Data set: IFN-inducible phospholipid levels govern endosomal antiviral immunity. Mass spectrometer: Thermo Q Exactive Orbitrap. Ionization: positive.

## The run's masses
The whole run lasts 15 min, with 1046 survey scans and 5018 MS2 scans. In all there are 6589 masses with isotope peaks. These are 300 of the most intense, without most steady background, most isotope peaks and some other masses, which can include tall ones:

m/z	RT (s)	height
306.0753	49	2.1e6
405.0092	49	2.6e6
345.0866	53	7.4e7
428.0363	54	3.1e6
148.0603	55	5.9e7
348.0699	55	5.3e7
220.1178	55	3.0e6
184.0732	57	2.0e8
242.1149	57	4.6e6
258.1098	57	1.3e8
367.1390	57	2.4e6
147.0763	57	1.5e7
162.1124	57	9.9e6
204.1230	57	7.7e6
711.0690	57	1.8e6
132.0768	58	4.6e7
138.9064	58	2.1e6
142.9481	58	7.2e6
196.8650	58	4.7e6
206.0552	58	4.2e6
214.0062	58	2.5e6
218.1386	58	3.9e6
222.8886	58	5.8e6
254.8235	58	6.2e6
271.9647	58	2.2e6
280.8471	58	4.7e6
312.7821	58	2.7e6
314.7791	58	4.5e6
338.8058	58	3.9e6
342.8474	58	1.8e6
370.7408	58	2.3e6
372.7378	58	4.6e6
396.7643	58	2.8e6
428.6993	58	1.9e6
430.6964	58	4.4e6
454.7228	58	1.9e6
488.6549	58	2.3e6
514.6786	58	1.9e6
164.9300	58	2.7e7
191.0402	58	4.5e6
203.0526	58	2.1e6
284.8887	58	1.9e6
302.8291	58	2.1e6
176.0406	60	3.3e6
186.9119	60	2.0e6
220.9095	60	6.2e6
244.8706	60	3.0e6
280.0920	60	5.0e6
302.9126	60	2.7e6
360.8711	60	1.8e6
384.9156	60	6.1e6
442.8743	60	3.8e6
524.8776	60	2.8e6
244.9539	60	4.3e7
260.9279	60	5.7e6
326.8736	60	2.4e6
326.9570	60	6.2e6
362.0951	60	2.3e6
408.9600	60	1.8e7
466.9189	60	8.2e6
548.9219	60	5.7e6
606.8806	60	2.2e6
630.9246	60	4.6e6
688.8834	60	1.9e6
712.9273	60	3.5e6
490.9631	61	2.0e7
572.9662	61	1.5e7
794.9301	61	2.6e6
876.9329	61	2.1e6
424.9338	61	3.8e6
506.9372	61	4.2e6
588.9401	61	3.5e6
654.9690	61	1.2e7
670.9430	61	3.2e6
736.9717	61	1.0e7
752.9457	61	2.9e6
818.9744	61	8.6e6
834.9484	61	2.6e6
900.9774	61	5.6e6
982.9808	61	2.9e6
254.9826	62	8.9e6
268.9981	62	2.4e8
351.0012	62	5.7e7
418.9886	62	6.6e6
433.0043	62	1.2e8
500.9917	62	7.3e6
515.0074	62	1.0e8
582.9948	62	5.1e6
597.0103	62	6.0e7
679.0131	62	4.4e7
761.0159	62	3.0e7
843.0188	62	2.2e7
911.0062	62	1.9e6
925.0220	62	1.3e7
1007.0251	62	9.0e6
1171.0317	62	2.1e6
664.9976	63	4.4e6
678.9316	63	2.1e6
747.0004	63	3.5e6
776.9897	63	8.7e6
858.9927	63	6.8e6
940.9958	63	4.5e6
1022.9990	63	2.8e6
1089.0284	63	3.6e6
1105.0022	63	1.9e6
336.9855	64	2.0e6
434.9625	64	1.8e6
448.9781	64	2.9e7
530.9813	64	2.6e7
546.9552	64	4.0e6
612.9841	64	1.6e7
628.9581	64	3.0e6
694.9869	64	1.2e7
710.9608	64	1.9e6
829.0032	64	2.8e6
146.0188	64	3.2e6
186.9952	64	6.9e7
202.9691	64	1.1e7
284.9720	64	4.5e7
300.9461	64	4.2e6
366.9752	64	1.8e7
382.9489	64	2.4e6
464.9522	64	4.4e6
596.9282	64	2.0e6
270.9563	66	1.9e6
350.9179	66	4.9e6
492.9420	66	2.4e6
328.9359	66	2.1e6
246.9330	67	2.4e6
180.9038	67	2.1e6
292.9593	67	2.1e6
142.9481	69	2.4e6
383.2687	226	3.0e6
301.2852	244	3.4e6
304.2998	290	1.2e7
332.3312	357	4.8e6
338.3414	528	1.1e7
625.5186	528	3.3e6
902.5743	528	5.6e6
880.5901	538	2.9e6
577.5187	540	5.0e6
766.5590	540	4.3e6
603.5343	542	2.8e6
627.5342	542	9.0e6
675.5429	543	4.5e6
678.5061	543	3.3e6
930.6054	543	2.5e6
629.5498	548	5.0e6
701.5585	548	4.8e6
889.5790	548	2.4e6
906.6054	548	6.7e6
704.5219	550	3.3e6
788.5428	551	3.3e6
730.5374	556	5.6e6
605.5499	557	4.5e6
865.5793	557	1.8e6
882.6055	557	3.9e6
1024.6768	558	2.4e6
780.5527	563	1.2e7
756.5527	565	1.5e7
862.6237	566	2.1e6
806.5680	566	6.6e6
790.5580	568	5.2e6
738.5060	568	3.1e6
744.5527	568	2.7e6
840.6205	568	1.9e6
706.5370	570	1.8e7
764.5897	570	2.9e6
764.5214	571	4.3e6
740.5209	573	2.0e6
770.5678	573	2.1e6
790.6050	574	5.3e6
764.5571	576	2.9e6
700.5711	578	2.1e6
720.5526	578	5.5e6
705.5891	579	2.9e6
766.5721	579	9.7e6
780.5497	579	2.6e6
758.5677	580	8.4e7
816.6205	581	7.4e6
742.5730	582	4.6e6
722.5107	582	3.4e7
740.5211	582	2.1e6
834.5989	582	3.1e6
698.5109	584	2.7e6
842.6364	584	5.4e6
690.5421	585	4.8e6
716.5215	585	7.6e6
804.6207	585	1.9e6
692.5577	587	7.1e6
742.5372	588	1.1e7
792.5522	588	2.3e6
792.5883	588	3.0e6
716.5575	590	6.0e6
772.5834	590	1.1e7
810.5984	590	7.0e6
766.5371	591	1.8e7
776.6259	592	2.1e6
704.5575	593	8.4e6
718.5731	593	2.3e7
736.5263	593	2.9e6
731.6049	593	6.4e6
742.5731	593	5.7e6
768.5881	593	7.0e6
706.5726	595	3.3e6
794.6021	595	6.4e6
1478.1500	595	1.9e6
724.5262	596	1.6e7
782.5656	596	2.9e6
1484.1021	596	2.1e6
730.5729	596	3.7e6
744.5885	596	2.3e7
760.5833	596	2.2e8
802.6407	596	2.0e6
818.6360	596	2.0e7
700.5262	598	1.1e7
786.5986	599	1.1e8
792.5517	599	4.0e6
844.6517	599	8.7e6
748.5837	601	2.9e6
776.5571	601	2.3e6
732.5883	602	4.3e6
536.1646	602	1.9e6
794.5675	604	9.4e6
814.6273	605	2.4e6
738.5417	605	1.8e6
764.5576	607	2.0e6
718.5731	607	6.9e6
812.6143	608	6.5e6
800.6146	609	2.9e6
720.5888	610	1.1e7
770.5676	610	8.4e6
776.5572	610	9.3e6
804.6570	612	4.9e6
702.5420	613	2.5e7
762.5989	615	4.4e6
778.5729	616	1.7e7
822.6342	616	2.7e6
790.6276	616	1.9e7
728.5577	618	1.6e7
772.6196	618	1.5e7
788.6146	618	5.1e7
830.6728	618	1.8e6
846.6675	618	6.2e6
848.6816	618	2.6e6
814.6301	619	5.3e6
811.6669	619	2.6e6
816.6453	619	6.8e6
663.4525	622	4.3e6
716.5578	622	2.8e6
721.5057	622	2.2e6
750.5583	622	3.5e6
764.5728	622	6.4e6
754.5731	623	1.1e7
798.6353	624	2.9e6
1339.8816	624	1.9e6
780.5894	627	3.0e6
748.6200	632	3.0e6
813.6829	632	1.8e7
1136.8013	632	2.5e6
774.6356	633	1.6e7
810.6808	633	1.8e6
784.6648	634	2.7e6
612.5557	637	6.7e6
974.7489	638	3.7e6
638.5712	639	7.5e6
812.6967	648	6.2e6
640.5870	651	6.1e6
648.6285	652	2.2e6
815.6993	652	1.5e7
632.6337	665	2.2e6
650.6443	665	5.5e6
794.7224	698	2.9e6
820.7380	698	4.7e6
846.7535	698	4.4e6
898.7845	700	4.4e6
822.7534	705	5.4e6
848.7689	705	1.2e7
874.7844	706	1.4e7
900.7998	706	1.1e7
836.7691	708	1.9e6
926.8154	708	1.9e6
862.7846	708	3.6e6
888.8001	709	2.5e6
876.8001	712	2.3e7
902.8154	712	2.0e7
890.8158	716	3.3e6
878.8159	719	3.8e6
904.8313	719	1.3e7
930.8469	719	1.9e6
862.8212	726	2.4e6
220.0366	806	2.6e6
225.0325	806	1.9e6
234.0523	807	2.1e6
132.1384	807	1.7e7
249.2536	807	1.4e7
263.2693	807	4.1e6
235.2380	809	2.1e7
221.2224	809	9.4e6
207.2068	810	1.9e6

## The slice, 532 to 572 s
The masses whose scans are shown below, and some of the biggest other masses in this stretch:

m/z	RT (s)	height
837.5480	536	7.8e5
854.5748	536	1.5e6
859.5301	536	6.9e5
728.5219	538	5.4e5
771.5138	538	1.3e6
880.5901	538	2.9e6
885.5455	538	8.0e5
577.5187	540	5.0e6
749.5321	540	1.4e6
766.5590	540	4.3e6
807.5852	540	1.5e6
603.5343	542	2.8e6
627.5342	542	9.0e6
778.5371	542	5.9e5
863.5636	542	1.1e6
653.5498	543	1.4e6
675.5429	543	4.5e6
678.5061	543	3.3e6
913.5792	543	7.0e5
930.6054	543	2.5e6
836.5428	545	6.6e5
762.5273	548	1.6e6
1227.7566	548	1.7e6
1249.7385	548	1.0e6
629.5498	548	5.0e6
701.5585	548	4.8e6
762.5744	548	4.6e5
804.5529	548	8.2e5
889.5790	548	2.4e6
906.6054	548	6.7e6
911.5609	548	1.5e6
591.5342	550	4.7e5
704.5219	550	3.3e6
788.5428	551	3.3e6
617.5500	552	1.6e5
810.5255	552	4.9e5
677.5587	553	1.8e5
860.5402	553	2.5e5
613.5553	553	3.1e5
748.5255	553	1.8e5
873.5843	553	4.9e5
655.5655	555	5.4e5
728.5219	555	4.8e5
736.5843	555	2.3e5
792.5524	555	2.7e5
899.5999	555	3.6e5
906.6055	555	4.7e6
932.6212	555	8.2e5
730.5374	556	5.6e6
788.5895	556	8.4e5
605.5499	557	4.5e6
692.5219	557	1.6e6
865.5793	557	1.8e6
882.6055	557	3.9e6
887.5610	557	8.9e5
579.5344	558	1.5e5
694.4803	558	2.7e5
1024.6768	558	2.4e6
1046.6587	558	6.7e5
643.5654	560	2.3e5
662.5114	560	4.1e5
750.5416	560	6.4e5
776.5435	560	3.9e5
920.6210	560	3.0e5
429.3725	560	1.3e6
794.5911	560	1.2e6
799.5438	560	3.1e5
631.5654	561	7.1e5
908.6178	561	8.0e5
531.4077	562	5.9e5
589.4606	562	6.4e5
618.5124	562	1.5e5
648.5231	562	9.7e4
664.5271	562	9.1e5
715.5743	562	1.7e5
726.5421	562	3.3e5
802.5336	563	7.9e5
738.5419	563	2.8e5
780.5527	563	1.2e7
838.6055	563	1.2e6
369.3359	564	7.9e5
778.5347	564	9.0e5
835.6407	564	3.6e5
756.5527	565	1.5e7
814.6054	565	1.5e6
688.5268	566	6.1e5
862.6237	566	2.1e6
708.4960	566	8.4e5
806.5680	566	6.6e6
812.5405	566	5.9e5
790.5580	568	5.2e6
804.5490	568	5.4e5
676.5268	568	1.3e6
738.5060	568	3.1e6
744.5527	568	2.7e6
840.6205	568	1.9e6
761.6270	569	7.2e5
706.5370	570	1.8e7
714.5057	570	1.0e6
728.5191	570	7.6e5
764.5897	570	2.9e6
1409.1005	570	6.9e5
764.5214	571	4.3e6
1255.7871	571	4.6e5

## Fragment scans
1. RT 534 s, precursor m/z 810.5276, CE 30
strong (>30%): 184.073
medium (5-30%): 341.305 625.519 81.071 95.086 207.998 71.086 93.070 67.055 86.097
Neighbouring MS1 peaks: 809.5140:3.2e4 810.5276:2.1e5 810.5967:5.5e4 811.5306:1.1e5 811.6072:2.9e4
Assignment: Likely formula C44H76NO10P ([M+H]+, ion C44H77NO10P+). A better scan would help confirm this.
Peak formulas, by exact mass:
- 184.073 = C5H15NO4P+
- 95.086 = C7H11+
- 93.070 = C7H9+
- 86.097 = C5H12N+
- 81.071 = C6H9+
- 71.086 = C5H11+
- 67.055 = C5H7+

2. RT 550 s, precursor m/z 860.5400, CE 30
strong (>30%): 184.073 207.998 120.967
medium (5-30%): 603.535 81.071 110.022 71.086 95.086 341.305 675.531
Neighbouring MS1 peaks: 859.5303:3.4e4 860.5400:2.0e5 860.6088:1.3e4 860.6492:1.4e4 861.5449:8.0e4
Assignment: Tentative composition C46H80NNaO10P+. Likely class: Glycerophospholipids.
Peak formulas, by exact mass:
- 341.305 = C21H41O3+
- 207.998 = C3H8NNaO6P+
- 110.022 = C3H5NNaO2+
- 95.086 = C7H11+
- 81.071 = C6H9+
- 71.086 = C5H11+

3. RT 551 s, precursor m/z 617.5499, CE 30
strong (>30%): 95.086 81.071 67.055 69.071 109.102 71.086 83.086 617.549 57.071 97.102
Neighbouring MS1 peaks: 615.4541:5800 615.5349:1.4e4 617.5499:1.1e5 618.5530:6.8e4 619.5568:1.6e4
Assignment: Tentative composition C40H73O4+.
Peak formulas, by exact mass:
- 617.549 = C40H73O4+ precursor
- 109.102 = C8H13+
- 97.102 = C7H13+
- 95.086 = C7H11+
- 83.086 = C6H11+
- 81.071 = C6H9+
- 71.086 = C5H11+
- 69.071 = C5H9+
- 67.055 = C5H7+
- 57.071 = C4H9+

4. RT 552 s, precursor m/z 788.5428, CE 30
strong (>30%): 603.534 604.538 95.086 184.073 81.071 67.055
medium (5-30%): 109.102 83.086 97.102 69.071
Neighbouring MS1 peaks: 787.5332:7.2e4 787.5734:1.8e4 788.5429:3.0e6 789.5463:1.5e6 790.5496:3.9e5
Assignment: [M+H]+ of PS 36:2, C42H78NO10P (rule-based lipid annotation).
Peak formulas, by exact mass:
- 603.534 = C39H71O4+
- 109.102 = C8H13+
- 97.102 = C7H13+
- 95.086 = C7H11+
- 83.086 = C6H11+
- 81.071 = C6H9+
- 69.071 = C5H9+
- 67.055 = C5H7+

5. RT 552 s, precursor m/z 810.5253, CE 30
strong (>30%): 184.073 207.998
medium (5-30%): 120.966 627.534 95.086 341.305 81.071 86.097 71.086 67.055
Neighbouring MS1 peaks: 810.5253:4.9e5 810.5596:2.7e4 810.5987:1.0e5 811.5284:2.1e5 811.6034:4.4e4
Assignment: Elutes with scan 4, and the two masses fit one molecule, C42H78NO10P, as [M+H]+ there and [M+Na]+ here. The ion is then C42H78NNaO10P+.
Peak formulas, by exact mass:
- 627.534 = C39H72NaO4+
- 341.305 = C21H41O3+
- 207.998 = C3H8NNaO6P+
- 95.086 = C7H11+
- 86.097 = C5H12N+
- 81.071 = C6H9+
- 71.086 = C5H11+
- 67.055 = C5H7+

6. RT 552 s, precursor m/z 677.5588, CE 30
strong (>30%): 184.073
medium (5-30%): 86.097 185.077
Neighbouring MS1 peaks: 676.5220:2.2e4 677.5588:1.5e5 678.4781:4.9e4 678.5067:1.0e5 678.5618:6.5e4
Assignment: Lipid: SM 32:0;O2 (C37H77N2O6P, [M+H]+). Only the total of carbons and double bonds is known.
Peak formulas, by exact mass:
- 184.073 = C5H15NO4P+
- 86.097 = C5H12N+

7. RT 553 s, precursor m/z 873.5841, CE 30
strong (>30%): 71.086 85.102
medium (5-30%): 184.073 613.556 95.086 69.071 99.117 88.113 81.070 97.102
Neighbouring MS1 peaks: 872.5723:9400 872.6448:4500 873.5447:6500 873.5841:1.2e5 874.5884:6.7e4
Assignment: By mass alone: 99.117 C7H15+, 97.102 C7H13+, 95.086 C7H11+, 88.113 C5H14N+, 85.102 C6H13+, 81.070 C6H9+, 71.086 C5H11+, 69.071 C5H9+.

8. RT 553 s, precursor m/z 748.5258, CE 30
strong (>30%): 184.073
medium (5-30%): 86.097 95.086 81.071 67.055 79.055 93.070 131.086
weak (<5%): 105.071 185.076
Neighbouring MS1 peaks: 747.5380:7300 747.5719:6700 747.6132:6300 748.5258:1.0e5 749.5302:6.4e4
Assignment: Tentative composition C43H75NO7P+. Likely class: Glycerophospholipids. A better scan would help confirm this.
Peak formulas, by exact mass:
- 184.073 = C5H15NO4P+
- 131.086 = C10H11+
- 105.071 = C8H9+
- 95.086 = C7H11+
- 93.070 = C7H9+
- 86.097 = C5H12N+
- 81.071 = C6H9+
- 79.055 = C6H7+
- 67.055 = C5H7+

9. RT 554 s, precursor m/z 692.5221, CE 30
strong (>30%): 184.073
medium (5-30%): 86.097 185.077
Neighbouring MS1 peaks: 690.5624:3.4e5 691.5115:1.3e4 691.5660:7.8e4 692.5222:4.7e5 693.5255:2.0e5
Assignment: PC 29:0, C37H74NO8P, [M+H]+; phosphatidylcholine by its class-specific fragments. Only the total of carbons and double bonds is known.
Peak formulas, by exact mass:
- 184.073 = C5H15NO4P+
- 86.097 = C5H12N+

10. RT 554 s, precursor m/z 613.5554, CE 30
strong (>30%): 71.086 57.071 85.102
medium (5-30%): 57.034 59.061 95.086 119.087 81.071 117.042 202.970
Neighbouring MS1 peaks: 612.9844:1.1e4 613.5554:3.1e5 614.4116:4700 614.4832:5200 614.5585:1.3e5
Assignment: Candidate ion formulas, none certain: C41H73O3+, score 0.87. Top candidate: [M+H]+ of C41H72O3. Assuming C41H73O3+: fragments: 119.087 C9H11+, 95.086 C7H11+, 85.102 C6H13+, 81.071 C6H9+, 71.086 C5H11+, 57.071 C4H9+, 57.034 C3H5O+.

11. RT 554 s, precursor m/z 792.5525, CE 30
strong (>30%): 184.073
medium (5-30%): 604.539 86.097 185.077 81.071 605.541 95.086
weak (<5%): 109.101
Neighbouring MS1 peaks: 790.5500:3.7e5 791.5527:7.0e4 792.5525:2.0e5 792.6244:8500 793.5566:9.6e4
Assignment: Ion formula C45H79NO8P+; adduct and structure open. Likely class: Glycerophospholipids.
Peak formulas, by exact mass:
- 184.073 = C5H15NO4P+
- 109.101 = C8H13+
- 95.086 = C7H11+
- 86.097 = C5H12N+
- 81.071 = C6H9+

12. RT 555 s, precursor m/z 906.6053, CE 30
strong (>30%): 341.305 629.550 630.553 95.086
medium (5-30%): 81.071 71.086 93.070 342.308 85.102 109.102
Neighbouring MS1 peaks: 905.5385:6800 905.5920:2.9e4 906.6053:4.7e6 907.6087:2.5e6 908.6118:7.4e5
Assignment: Level 3: PI 38:3 | C47H85O13P | [M+NH4]+.
Peak formulas, by exact mass:
- 629.550 = C41H73O4+
- 341.305 = C21H41O3+
- 109.102 = C8H13+
- 95.086 = C7H11+
- 93.070 = C7H9+
- 85.102 = C6H13+
- 81.071 = C6H9+
- 71.086 = C5H11+

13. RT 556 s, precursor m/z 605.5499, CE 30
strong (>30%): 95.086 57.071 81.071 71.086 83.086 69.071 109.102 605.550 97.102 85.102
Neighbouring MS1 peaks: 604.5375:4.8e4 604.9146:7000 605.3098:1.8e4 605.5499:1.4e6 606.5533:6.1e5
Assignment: Ion formula C39H73O4+; adduct and structure open.
Peak formulas, by exact mass:
- 605.550 = C39H73O4+ precursor
- 109.102 = C8H13+
- 97.102 = C7H13+
- 95.086 = C7H11+
- 85.102 = C6H13+
- 83.086 = C6H11+
- 81.071 = C6H9+
- 71.086 = C5H11+
- 69.071 = C5H9+
- 57.071 = C4H9+

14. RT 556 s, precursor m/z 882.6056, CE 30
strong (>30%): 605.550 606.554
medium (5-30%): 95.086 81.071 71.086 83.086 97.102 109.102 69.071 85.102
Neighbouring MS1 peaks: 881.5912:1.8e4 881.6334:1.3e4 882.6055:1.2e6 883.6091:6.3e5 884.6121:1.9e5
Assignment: PI 36:1, C45H85O13P, [M+NH4]+; phosphatidylinositol by its class-specific fragments.
Peak formulas, by exact mass:
- 605.550 = C39H73O4+
- 109.102 = C8H13+
- 97.102 = C7H13+
- 95.086 = C7H11+
- 85.102 = C6H13+
- 83.086 = C6H11+
- 81.071 = C6H9+
- 71.086 = C5H11+
- 69.071 = C5H9+

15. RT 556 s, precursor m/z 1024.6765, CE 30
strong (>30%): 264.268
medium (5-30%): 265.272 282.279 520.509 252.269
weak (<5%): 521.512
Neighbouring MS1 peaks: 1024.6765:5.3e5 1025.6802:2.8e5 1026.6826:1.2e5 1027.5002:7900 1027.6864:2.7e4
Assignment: Likely formula C52H97NO18 ([M+H]+, ion C52H98NO18+).
Peak formulas, by exact mass:
- 282.279 = C18H36NO+
- 264.268 = C18H34N+
- 252.269 = C17H34N+

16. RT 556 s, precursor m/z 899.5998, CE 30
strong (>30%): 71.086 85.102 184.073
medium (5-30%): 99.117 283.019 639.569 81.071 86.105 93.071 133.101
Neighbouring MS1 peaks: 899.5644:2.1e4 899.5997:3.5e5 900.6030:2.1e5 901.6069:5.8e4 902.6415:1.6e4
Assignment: By mass alone: 133.101 C10H13+, 99.117 C7H15+, 93.071 C7H9+, 85.102 C6H13+, 81.071 C6H9+, 71.086 C5H11+.

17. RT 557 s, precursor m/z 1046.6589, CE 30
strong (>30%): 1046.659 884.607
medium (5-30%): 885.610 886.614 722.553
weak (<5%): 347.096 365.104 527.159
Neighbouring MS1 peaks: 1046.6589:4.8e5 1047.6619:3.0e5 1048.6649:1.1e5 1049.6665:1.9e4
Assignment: Comes out with scan 15, and together they fit one molecule, C52H97NO18, as [M+H]+ there and [M+Na]+ here. [M+Na]+ of C52H97NO18; a weak lead is iGb3Cer d18:1/16:0, CCCCCCCCCCCCCC=CC(O)C(COC1OC(CO)C(OC2OC(CO)C(O)C(OC3OC(CO)C(O)C(O)C3O)C2O)C(O)C1O)NC(=O)CCCCCCCCCCCCCCC or something close to it.
Ranked candidates for C52H97NO18 [M+Na]+:
- iGb3Cer d18:1/16:0, CCCCCCCCCCCCCC=CC(O)C(COC1OC(CO)C(OC2OC(CO)C(O)C(OC3OC(CO)C(O)C(O)C3O)C2O)C(O)C1O)NC(=O)CCCCCCCCCCCCCCC (8%)
- CCCCCCCCCCCCCC=CC(O)C(COC1OC(CO)C(OC2OC(CO)C(OC3OC(CO)C(O)C(O)C3O)C(O)C2O)C(O)C1O)NC(=O)CCCCCCCCCCCCCCC (7%)
- CCCCCCCCCCCCC=CC(O)C(COC1OC(CO)C(OC2OC(CO)C(OC3OC(CO)C(O)C(O)C3O)C(O)C2O)C(O)C1O)NC(=O)CCCCCCCCCCCCCCCC (4%)
- CCCCCCCCCCCCCCC=CC(O)C(COC1OC(CO)C(OC2OC(CO)C(OC3OC(CO)C(O)C(O)C3O)C(O)C2O)C(O)C1O)NC(=O)CCCCCCCCCCCCCC (3%)
- not listed (78%)
Peak formulas, by exact mass:
- 1046.659 = C52H97NNaO18+ precursor
- 884.607 = C46H87NNaO13+
- 365.104 = C21H17O6+
- 347.096 = C12H20NaO10+

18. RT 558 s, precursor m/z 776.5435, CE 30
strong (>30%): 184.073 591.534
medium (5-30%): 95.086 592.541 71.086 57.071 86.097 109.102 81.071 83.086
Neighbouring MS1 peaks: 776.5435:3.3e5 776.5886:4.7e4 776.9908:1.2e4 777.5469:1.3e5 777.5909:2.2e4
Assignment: Likely formula C41H78NO10P ([M+H]+, ion C41H79NO10P+). Likely class: Glycerophospholipids.
Peak formulas, by exact mass:
- 591.534 = C38H71O4+
- 184.073 = C5H15NO4P+
- 109.102 = C8H13+
- 95.086 = C7H11+
- 86.097 = C5H12N+
- 83.086 = C6H11+
- 81.071 = C6H9+
- 71.086 = C5H11+
- 57.071 = C4H9+

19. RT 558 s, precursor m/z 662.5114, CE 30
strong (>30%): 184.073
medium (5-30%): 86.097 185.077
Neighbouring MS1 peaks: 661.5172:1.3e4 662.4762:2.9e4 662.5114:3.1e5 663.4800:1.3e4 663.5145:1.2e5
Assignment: [M+H]+ of PC O-28:1, C36H72NO7P (rule-based lipid annotation).
Peak formulas, by exact mass:
- 184.073 = C5H15NO4P+
- 86.097 = C5H12N+

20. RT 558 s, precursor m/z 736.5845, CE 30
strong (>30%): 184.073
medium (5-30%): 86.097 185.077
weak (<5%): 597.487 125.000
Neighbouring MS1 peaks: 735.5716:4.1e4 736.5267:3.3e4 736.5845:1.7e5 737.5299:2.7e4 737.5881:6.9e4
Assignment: A weak lead: PC O-32:0;O, C40H82NO8P, [M+H]+.
Peak formulas, by exact mass:
- 597.487 = C32H70O7P+
- 184.073 = C5H15NO4P+
- 125.000 = C2H6O4P+
- 86.097 = C5H12N+

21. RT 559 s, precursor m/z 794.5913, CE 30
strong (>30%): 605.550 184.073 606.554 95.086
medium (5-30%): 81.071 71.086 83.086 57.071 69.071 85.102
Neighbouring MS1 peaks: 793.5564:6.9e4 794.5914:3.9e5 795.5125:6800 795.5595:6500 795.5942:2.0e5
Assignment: Tentative composition C42H85NO10P+. This ion alone may not settle the call.
Peak formulas, by exact mass:
- 605.550 = C39H73O4+
- 184.073 = C5H15NO4P+
- 95.086 = C7H11+
- 85.102 = C6H13+
- 83.086 = C6H11+
- 81.071 = C6H9+
- 71.086 = C5H11+
- 69.071 = C5H9+
- 57.071 = C4H9+

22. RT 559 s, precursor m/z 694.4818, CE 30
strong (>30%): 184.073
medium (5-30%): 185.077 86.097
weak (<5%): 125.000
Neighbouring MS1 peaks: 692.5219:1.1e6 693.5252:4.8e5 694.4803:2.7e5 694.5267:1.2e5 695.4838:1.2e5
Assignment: Formula only (level 4): ion C39H69NO7P+; adduct uncertain.
Peak formulas, by exact mass:
- 184.073 = C5H15NO4P+
- 125.000 = C2H6O4P+
- 86.097 = C5H12N+

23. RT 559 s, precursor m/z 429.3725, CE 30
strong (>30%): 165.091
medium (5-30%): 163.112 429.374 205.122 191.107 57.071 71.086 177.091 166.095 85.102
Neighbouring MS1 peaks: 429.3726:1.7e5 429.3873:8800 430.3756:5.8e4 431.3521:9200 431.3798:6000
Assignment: Ion formula C29H49O2+; adduct and structure open.
Ranked candidates:
- Cc1c(C)c2c(c(C)c1O)C=CC(C)(CCCC(C)CCCC(C)CCCC(C)C)O2 as [M+H]+ (12%)
- Tocopherylquinone, CC1=C(C)C(=O)C(CCC(C)(O)CCCC(C)CCCC(C)CCCC(C)C)=C(C)C1=O as [M+H-H2O]+ (9%)
- Cc1c(C)c2c(c(C)c1O)CCC(C)(CCCC(C)CCCC(C)CCCC(C)(C)O)O2 as [M+H-H2O]+ (4%)
- 13-hydroxy-alpha-tocopherol, Cc1c(C)c2c(c(C)c1O)CCC(C)(CCCC(C)CCCC(C)CCCC(C)CO)O2 as [M+H-H2O]+ (3%)
- not listed (72%)
Peak formulas, by exact mass:
- 429.374 = C29H49O2+ precursor
- 205.122 = C13H17O2+
- 191.107 = C12H15O2+
- 177.091 = C11H13O2+
- 165.091 = C10H13O2+
- 163.112 = C11H15O+
- 85.102 = C6H13+
- 71.086 = C5H11+
- 57.071 = C4H9+

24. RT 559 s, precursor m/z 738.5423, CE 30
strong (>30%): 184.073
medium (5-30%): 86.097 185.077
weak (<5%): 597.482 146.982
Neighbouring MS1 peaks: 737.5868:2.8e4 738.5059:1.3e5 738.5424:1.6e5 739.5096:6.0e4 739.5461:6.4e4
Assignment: Likely formula C42H76NO7P ([M+H]+, ion C42H77NO7P+).
Peak formulas, by exact mass:
- 184.073 = C5H15NO4P+
- 86.097 = C5H12N+

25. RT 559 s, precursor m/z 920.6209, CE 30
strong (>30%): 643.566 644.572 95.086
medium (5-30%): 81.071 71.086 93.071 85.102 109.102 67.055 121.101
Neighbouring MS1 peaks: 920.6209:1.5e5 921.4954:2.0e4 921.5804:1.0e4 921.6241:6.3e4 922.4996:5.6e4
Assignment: PI 39:3, C48H87O13P, [M+NH4]+; phosphatidylinositol by its class-specific fragments.
Peak formulas, by exact mass:
- 643.566 = C42H75O4+
- 121.101 = C9H13+
- 109.102 = C8H13+
- 95.086 = C7H11+
- 93.071 = C7H9+
- 85.102 = C6H13+
- 81.071 = C6H9+
- 71.086 = C5H11+
- 67.055 = C5H7+

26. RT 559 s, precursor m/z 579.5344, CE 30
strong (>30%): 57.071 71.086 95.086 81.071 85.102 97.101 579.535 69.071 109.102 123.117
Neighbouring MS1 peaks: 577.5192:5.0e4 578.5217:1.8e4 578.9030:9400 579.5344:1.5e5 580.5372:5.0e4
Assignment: Likely formula C37H72O5 ([M+H-H2O]+, ion C37H71O4+). Likely class: Glycerolipids.
Peak formulas, by exact mass:
- 579.535 = C37H71O4+ precursor
- 123.117 = C9H15+
- 109.102 = C8H13+
- 97.101 = C7H13+
- 95.086 = C7H11+
- 85.102 = C6H13+
- 81.071 = C6H9+
- 71.086 = C5H11+
- 69.071 = C5H9+
- 57.071 = C4H9+

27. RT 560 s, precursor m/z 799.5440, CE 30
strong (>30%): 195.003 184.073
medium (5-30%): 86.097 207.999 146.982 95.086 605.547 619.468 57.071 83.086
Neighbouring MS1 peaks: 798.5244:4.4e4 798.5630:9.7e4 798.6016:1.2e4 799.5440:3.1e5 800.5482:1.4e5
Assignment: By mass alone: 95.086 C7H11+, 86.097 C5H12N+, 83.086 C6H11+, 57.071 C4H9+.

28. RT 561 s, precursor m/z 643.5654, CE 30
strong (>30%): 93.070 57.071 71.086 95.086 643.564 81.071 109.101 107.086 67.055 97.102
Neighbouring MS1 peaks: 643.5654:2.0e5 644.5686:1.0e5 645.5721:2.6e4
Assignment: Elutes with scan 25, whose fragments include this mass, so it may be a piece formed before the scan. Without that clue: Candidate ion formulas, none certain: C42H75O4+, score 0.88. Top candidate: [M+H]+ of C42H74O4. Assuming C42H75O4+: fragment formulas: 109.101 C8H13+, 107.086 C8H11+, 97.102 C7H13+, 95.086 C7H11+, 93.070 C7H9+, 81.071 C6H9+, 71.086 C5H11+, 67.055 C5H7+, 57.071 C4H9+.

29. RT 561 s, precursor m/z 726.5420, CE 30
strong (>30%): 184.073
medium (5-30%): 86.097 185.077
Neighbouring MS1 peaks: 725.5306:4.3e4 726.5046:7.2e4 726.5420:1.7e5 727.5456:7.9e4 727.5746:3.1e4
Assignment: A weak lead: PE O-36:4, C41H76NO7P, [M+H]+.
Peak formulas, by exact mass:
- 184.073 = C5H15NO4P+
- 86.097 = C5H12N+

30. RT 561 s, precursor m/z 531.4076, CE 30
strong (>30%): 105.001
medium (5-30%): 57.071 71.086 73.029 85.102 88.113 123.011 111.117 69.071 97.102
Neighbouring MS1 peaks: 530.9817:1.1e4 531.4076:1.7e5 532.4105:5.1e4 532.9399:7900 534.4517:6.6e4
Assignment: Likely CCCCCCCCCCCCOC(=O)CCSCCC(=O)OCCCCCCC(O)CCCCC or a close isomer (C30H58O5S, [M+H]+).
Peak formulas, by exact mass:
- 123.011 = C3H7O3S+
- 111.117 = C8H15+
- 105.001 = C3H5O2S+
- 97.102 = C7H13+
- 85.102 = C6H13+
- 73.029 = C3H5O2+
- 71.086 = C5H11+
- 69.071 = C5H9+
- 57.071 = C4H9+

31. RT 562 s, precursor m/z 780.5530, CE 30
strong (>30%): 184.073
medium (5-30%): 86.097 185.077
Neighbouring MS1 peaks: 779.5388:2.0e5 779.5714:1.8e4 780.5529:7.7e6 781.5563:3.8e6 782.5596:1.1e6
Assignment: Fragments are those of a phosphatidylcholine. Mass fits PC 36:5, C44H78NO8P, as [M+H]+.
Peak formulas, by exact mass:
- 184.073 = C5H15NO4P+
- 86.097 = C5H12N+

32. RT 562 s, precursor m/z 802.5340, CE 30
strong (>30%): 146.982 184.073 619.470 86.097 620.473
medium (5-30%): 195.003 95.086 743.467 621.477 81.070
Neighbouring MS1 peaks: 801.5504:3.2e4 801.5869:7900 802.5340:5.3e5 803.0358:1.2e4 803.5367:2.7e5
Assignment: Appears at about the same time as scan 31, and together they fit one molecule, C44H78NO8P, as [M+H]+ there and [M+Na]+ here. That would make the ion C44H78NNaO8P+.
Peak formulas, by exact mass:
- 743.467 = C41H69NaO8P+ loss of C3H9N
- 195.003 = C3H9NaO6P+
- 146.982 = C2H5NaO4P+
- 95.086 = C7H11+
- 86.097 = C5H12N+
- 81.070 = C6H9+

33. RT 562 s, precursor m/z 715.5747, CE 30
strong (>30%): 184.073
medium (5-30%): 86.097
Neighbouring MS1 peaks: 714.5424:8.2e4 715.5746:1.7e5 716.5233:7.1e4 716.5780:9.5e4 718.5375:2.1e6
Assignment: Level 3: SM 35:2;O2 | C40H79N2O6P | [M+H]+.
Peak formulas, by exact mass:
- 184.073 = C5H15NO4P+
- 86.097 = C5H12N+

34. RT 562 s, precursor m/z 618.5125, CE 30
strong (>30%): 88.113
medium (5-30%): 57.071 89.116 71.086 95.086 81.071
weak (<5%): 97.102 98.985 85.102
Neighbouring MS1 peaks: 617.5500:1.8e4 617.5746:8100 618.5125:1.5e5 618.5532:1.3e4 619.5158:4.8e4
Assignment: By mass alone: 95.086 C7H11+, 88.113 C5H14N+, 81.071 C6H9+, 71.086 C5H11+, 57.071 C4H9+.

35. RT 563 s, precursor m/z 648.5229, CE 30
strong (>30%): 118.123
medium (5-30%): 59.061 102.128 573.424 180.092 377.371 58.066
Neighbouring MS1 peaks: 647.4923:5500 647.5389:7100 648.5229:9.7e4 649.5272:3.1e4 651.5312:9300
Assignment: By mass alone: 118.123 C6H16NO+, 102.128 C6H16N+, 59.061 C2H7N2+, 58.066 C3H8N+.

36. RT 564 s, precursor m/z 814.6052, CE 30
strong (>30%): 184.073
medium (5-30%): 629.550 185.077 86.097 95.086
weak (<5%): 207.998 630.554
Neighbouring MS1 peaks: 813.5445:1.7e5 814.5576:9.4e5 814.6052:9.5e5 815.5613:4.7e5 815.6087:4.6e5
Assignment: By mass alone: 95.086 C7H11+, 86.097 C5H12N+.

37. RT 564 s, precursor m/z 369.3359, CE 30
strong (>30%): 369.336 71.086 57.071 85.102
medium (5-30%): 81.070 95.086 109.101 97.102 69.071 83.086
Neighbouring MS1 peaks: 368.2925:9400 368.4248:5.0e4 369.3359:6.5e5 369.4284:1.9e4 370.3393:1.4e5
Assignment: Ion formula C23H45O3+; adduct and structure open.
Peak formulas, by exact mass:
- 369.336 = C23H45O3+ precursor
- 109.101 = C8H13+
- 97.102 = C7H13+
- 95.086 = C7H11+
- 85.102 = C6H13+
- 83.086 = C6H11+
- 81.070 = C6H9+
- 71.086 = C5H11+
- 69.071 = C5H9+
- 57.071 = C4H9+

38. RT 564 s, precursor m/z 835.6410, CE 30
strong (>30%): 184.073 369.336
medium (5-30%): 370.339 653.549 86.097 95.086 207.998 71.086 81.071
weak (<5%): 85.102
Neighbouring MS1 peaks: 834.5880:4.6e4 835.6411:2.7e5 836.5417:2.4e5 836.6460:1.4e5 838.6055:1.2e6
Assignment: By mass alone: 95.086 C7H11+, 86.097 C5H12N+, 81.071 C6H9+, 71.086 C5H11+.

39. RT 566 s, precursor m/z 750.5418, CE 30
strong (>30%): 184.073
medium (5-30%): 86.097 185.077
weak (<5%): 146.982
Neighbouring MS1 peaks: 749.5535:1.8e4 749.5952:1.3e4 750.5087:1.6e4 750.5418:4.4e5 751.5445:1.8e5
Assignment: Likely formula C43H76NO7P ([M+H]+, ion C43H77NO7P+).
Peak formulas, by exact mass:
- 184.073 = C5H15NO4P+
- 86.097 = C5H12N+

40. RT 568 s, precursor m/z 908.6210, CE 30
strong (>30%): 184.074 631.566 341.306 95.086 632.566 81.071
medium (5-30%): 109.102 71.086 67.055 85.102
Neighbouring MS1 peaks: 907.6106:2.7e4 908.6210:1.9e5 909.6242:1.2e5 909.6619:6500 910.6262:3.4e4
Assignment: Tentative composition C47H91NO13P+.
Peak formulas, by exact mass:
- 632.566 = C40H74NO4+
- 631.566 = C41H75O4+
- 341.306 = C21H41O3+
- 184.074 = C5H15NO4P+
- 109.102 = C8H13+
- 95.086 = C7H11+
- 85.102 = C6H13+
- 81.071 = C6H9+
- 71.086 = C5H11+
- 67.055 = C5H7+

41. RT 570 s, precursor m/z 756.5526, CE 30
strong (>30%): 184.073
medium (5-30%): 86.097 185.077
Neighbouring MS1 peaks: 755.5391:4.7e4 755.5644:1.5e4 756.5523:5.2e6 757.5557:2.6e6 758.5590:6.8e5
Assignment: phosphatidylcholine; PC 34:3; C42H78NO8P; [M+H]+. Sum composition; the individual chains are not resolved.
Peak formulas, by exact mass:
- 184.073 = C5H15NO4P+
- 86.097 = C5H12N+

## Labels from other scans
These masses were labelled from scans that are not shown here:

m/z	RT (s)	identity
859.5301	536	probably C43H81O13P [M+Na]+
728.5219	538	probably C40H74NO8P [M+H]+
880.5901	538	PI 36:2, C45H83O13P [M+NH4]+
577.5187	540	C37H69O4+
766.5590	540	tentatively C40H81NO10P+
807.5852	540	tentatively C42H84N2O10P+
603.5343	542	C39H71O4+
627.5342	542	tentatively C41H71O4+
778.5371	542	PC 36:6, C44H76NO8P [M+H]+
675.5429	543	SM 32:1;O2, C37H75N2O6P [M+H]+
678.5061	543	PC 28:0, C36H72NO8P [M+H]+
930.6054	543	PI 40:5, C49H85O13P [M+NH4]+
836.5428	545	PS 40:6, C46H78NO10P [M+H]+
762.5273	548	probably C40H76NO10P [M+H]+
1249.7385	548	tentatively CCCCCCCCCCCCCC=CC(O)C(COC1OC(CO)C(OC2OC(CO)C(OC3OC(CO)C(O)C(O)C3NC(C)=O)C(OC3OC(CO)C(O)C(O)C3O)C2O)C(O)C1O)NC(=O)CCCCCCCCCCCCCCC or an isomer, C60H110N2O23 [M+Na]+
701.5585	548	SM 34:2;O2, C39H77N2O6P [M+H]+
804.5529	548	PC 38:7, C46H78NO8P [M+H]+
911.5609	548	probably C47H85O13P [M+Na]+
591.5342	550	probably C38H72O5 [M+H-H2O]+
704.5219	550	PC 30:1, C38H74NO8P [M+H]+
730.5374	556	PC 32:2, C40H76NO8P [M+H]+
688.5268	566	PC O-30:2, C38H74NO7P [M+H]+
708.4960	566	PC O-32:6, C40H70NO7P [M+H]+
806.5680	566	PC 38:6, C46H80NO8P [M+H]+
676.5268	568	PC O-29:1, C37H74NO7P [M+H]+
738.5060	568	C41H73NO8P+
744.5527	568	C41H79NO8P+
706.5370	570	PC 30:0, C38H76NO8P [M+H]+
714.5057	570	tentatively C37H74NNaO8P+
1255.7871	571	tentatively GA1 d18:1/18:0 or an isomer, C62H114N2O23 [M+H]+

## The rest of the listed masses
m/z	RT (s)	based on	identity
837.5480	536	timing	probably [M+H]+ of the molecule that gives 859.5301 (C43H81O13P)
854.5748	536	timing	probably [M+NH4]+ of the molecule that gives 859.5301 (C43H81O13P)
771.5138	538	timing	probably [M+Na]+ of the molecule that gives 766.5590 (tentatively C40H77O10P)
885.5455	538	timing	probably [M+Na]+ of the molecule that gives 880.5901 (PI 36:2)
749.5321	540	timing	probably [M+H]+ of the molecule that gives 766.5590 (tentatively C40H77O10P)
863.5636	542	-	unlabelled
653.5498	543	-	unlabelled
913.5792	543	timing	probably [M+H]+ of the molecule that gives 930.6054 (PI 40:5)
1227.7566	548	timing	probably [M+H]+ of the molecule that gives 1249.7385 (C60H110N2O23)
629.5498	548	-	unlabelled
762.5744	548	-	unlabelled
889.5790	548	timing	probably [M+H]+ of the molecule that gives 911.5609 (C47H85O13P)
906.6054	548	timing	probably [M+NH4]+ of the molecule that gives 911.5609 (C47H85O13P)
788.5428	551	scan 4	PS 36:2, C42H78NO10P [M+H]+
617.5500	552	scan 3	tentatively C40H73O4+
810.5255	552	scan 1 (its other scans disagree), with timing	probably C44H76NO10P [M+H]+, though it may just be [M+Na]+ of the molecule that gives 788.5428 (PS 36:2)
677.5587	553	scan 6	SM 32:0;O2, C37H77N2O6P [M+H]+
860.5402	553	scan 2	tentatively C46H80NNaO10P+
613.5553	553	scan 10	unlabelled
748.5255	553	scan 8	tentatively C43H75NO7P+
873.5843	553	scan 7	unlabelled
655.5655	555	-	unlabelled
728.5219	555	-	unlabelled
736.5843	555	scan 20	tentatively PC O-32:0;O, C40H82NO8P [M+H]+
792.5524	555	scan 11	C45H79NO8P+
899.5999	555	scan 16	unlabelled
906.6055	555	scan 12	PI 38:3, C47H85O13P [M+NH4]+
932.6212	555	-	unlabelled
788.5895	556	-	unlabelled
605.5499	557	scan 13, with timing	C39H73O4+, probably an in-source fragment of the molecule that gives 882.6055 (PI 36:1)
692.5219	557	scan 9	PC 29:0, C37H74NO8P [M+H]+
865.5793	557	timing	probably [M+H]+ of the molecule that gives 882.6055 (PI 36:1)
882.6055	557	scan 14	PI 36:1, C45H85O13P [M+NH4]+
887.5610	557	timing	probably [M+Na]+ of the molecule that gives 882.6055 (PI 36:1)
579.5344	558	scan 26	probably C37H72O5 [M+H-H2O]+
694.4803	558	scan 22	C39H69NO7P+
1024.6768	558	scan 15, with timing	probably [M+H]+ of the molecule that gives 1046.6587 (tentatively iGb3Cer d18:1/16:0 or an isomer)
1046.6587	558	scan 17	tentatively iGb3Cer d18:1/16:0 or an isomer, C52H97NO18 [M+Na]+
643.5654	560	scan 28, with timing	probably an in-source fragment of the molecule that gives 920.6210 (PI 39:3)
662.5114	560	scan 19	PC O-28:1, C36H72NO7P [M+H]+
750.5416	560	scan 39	probably C43H76NO7P [M+H]+
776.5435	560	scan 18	probably C41H78NO10P [M+H]+
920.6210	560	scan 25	PI 39:3, C48H87O13P [M+NH4]+
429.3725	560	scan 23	C29H49O2+
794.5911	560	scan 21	tentatively C42H85NO10P+
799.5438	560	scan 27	unlabelled
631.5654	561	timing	probably an in-source fragment of the molecule that gives 908.6178 (tentatively C47H91NO13P+)
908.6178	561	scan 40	tentatively C47H91NO13P+
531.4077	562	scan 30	likely CCCCCCCCCCCCOC(=O)CCSCCC(=O)OCCCCCCC(O)CCCCC or an isomer, C30H58O5S [M+H]+, usually a lab contaminant
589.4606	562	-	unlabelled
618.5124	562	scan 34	unlabelled
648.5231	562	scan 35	unlabelled
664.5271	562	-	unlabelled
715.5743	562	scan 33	SM 35:2;O2, C40H79N2O6P [M+H]+
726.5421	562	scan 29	tentatively PE O-36:4, C41H76NO7P [M+H]+
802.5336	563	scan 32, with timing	probably [M+Na]+ of the molecule that gives 780.5527 (PC 36:5)
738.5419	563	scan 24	probably C42H76NO7P [M+H]+
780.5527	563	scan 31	PC 36:5, C44H78NO8P [M+H]+
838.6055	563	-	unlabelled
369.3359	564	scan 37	C23H45O3+
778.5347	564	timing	probably [M+Na]+ of the molecule that gives 756.5527 (PC 34:3)
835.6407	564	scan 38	unlabelled
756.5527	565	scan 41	PC 34:3, C42H78NO8P [M+H]+
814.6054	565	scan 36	unlabelled
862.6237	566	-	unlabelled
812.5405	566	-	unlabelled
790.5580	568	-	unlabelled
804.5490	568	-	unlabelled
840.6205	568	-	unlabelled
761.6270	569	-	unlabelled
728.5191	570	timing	probably [M+Na]+ of the molecule that gives 706.5370 (PC 30:0)
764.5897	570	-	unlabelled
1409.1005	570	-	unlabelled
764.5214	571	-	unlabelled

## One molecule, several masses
- At 536 s, 3 masses probably come from one molecule, C43H81O13P: 859.5301 [M+Na]+, 837.5480 [M+H]+ and 854.5748 [M+NH4]+.
- At 538 s, 2 masses probably come from one molecule, PI 36:2 (C45H83O13P): 880.5901 [M+NH4]+ and 885.5455 [M+Na]+.
- At 540 s, 3 masses probably come from one molecule, C40H77O10P: 766.5590 [M+NH4]+, 749.5321 [M+H]+ and 771.5138 [M+Na]+.
- At 543 s, 2 masses probably come from one molecule, PI 40:5 (C49H85O13P): 930.6054 [M+NH4]+ and 913.5792 [M+H]+.
- At 548 s, 2 masses probably come from one molecule, tentatively CCCCCCCCCCCCCC=CC(O)C(COC1OC(CO)C(OC2OC(CO)C(OC3OC(CO)C(O)C(O)C3NC(C)=O)C(OC3OC(CO)C(O)C(O)C3O)C2O)C(O)C1O)NC(=O)CCCCCCCCCCCCCCC or an isomer (C60H110N2O23): 1249.7385 [M+Na]+ and 1227.7566 [M+H]+.
- At 548 s, 3 masses probably come from one molecule, C47H85O13P: 911.5609 [M+Na]+, 889.5790 [M+H]+ and 906.6054 [M+NH4]+.
- At 557 s, 4 masses probably come from one molecule, PI 36:1 (C45H85O13P): 882.6055 [M+NH4]+, 865.5793 [M+H]+, 887.5610 [M+Na]+ and 605.5499 fragment.
- At 558 s, 2 masses probably come from one molecule, tentatively iGb3Cer d18:1/16:0 or an isomer (C52H97NO18): 1046.6587 [M+Na]+ and 1024.6768 [M+H]+.
- At 560 s, 2 masses probably come from one molecule, PI 39:3 (C48H87O13P): 920.6210 [M+NH4]+ and 643.5654 fragment.
- At 563 s, 2 masses probably come from one molecule, PC 36:5 (C44H78NO8P): 780.5527 [M+H]+ and 802.5336 [M+Na]+.
- At 565 s, 2 masses probably come from one molecule, PC 34:3 (C42H78NO8P): 756.5527 [M+H]+ and 778.5347 [M+Na]+.
- At 570 s, 2 masses probably come from one molecule, PC 30:0 (C38H76NO8P): 706.5370 [M+H]+ and 728.5191 [M+Na]+.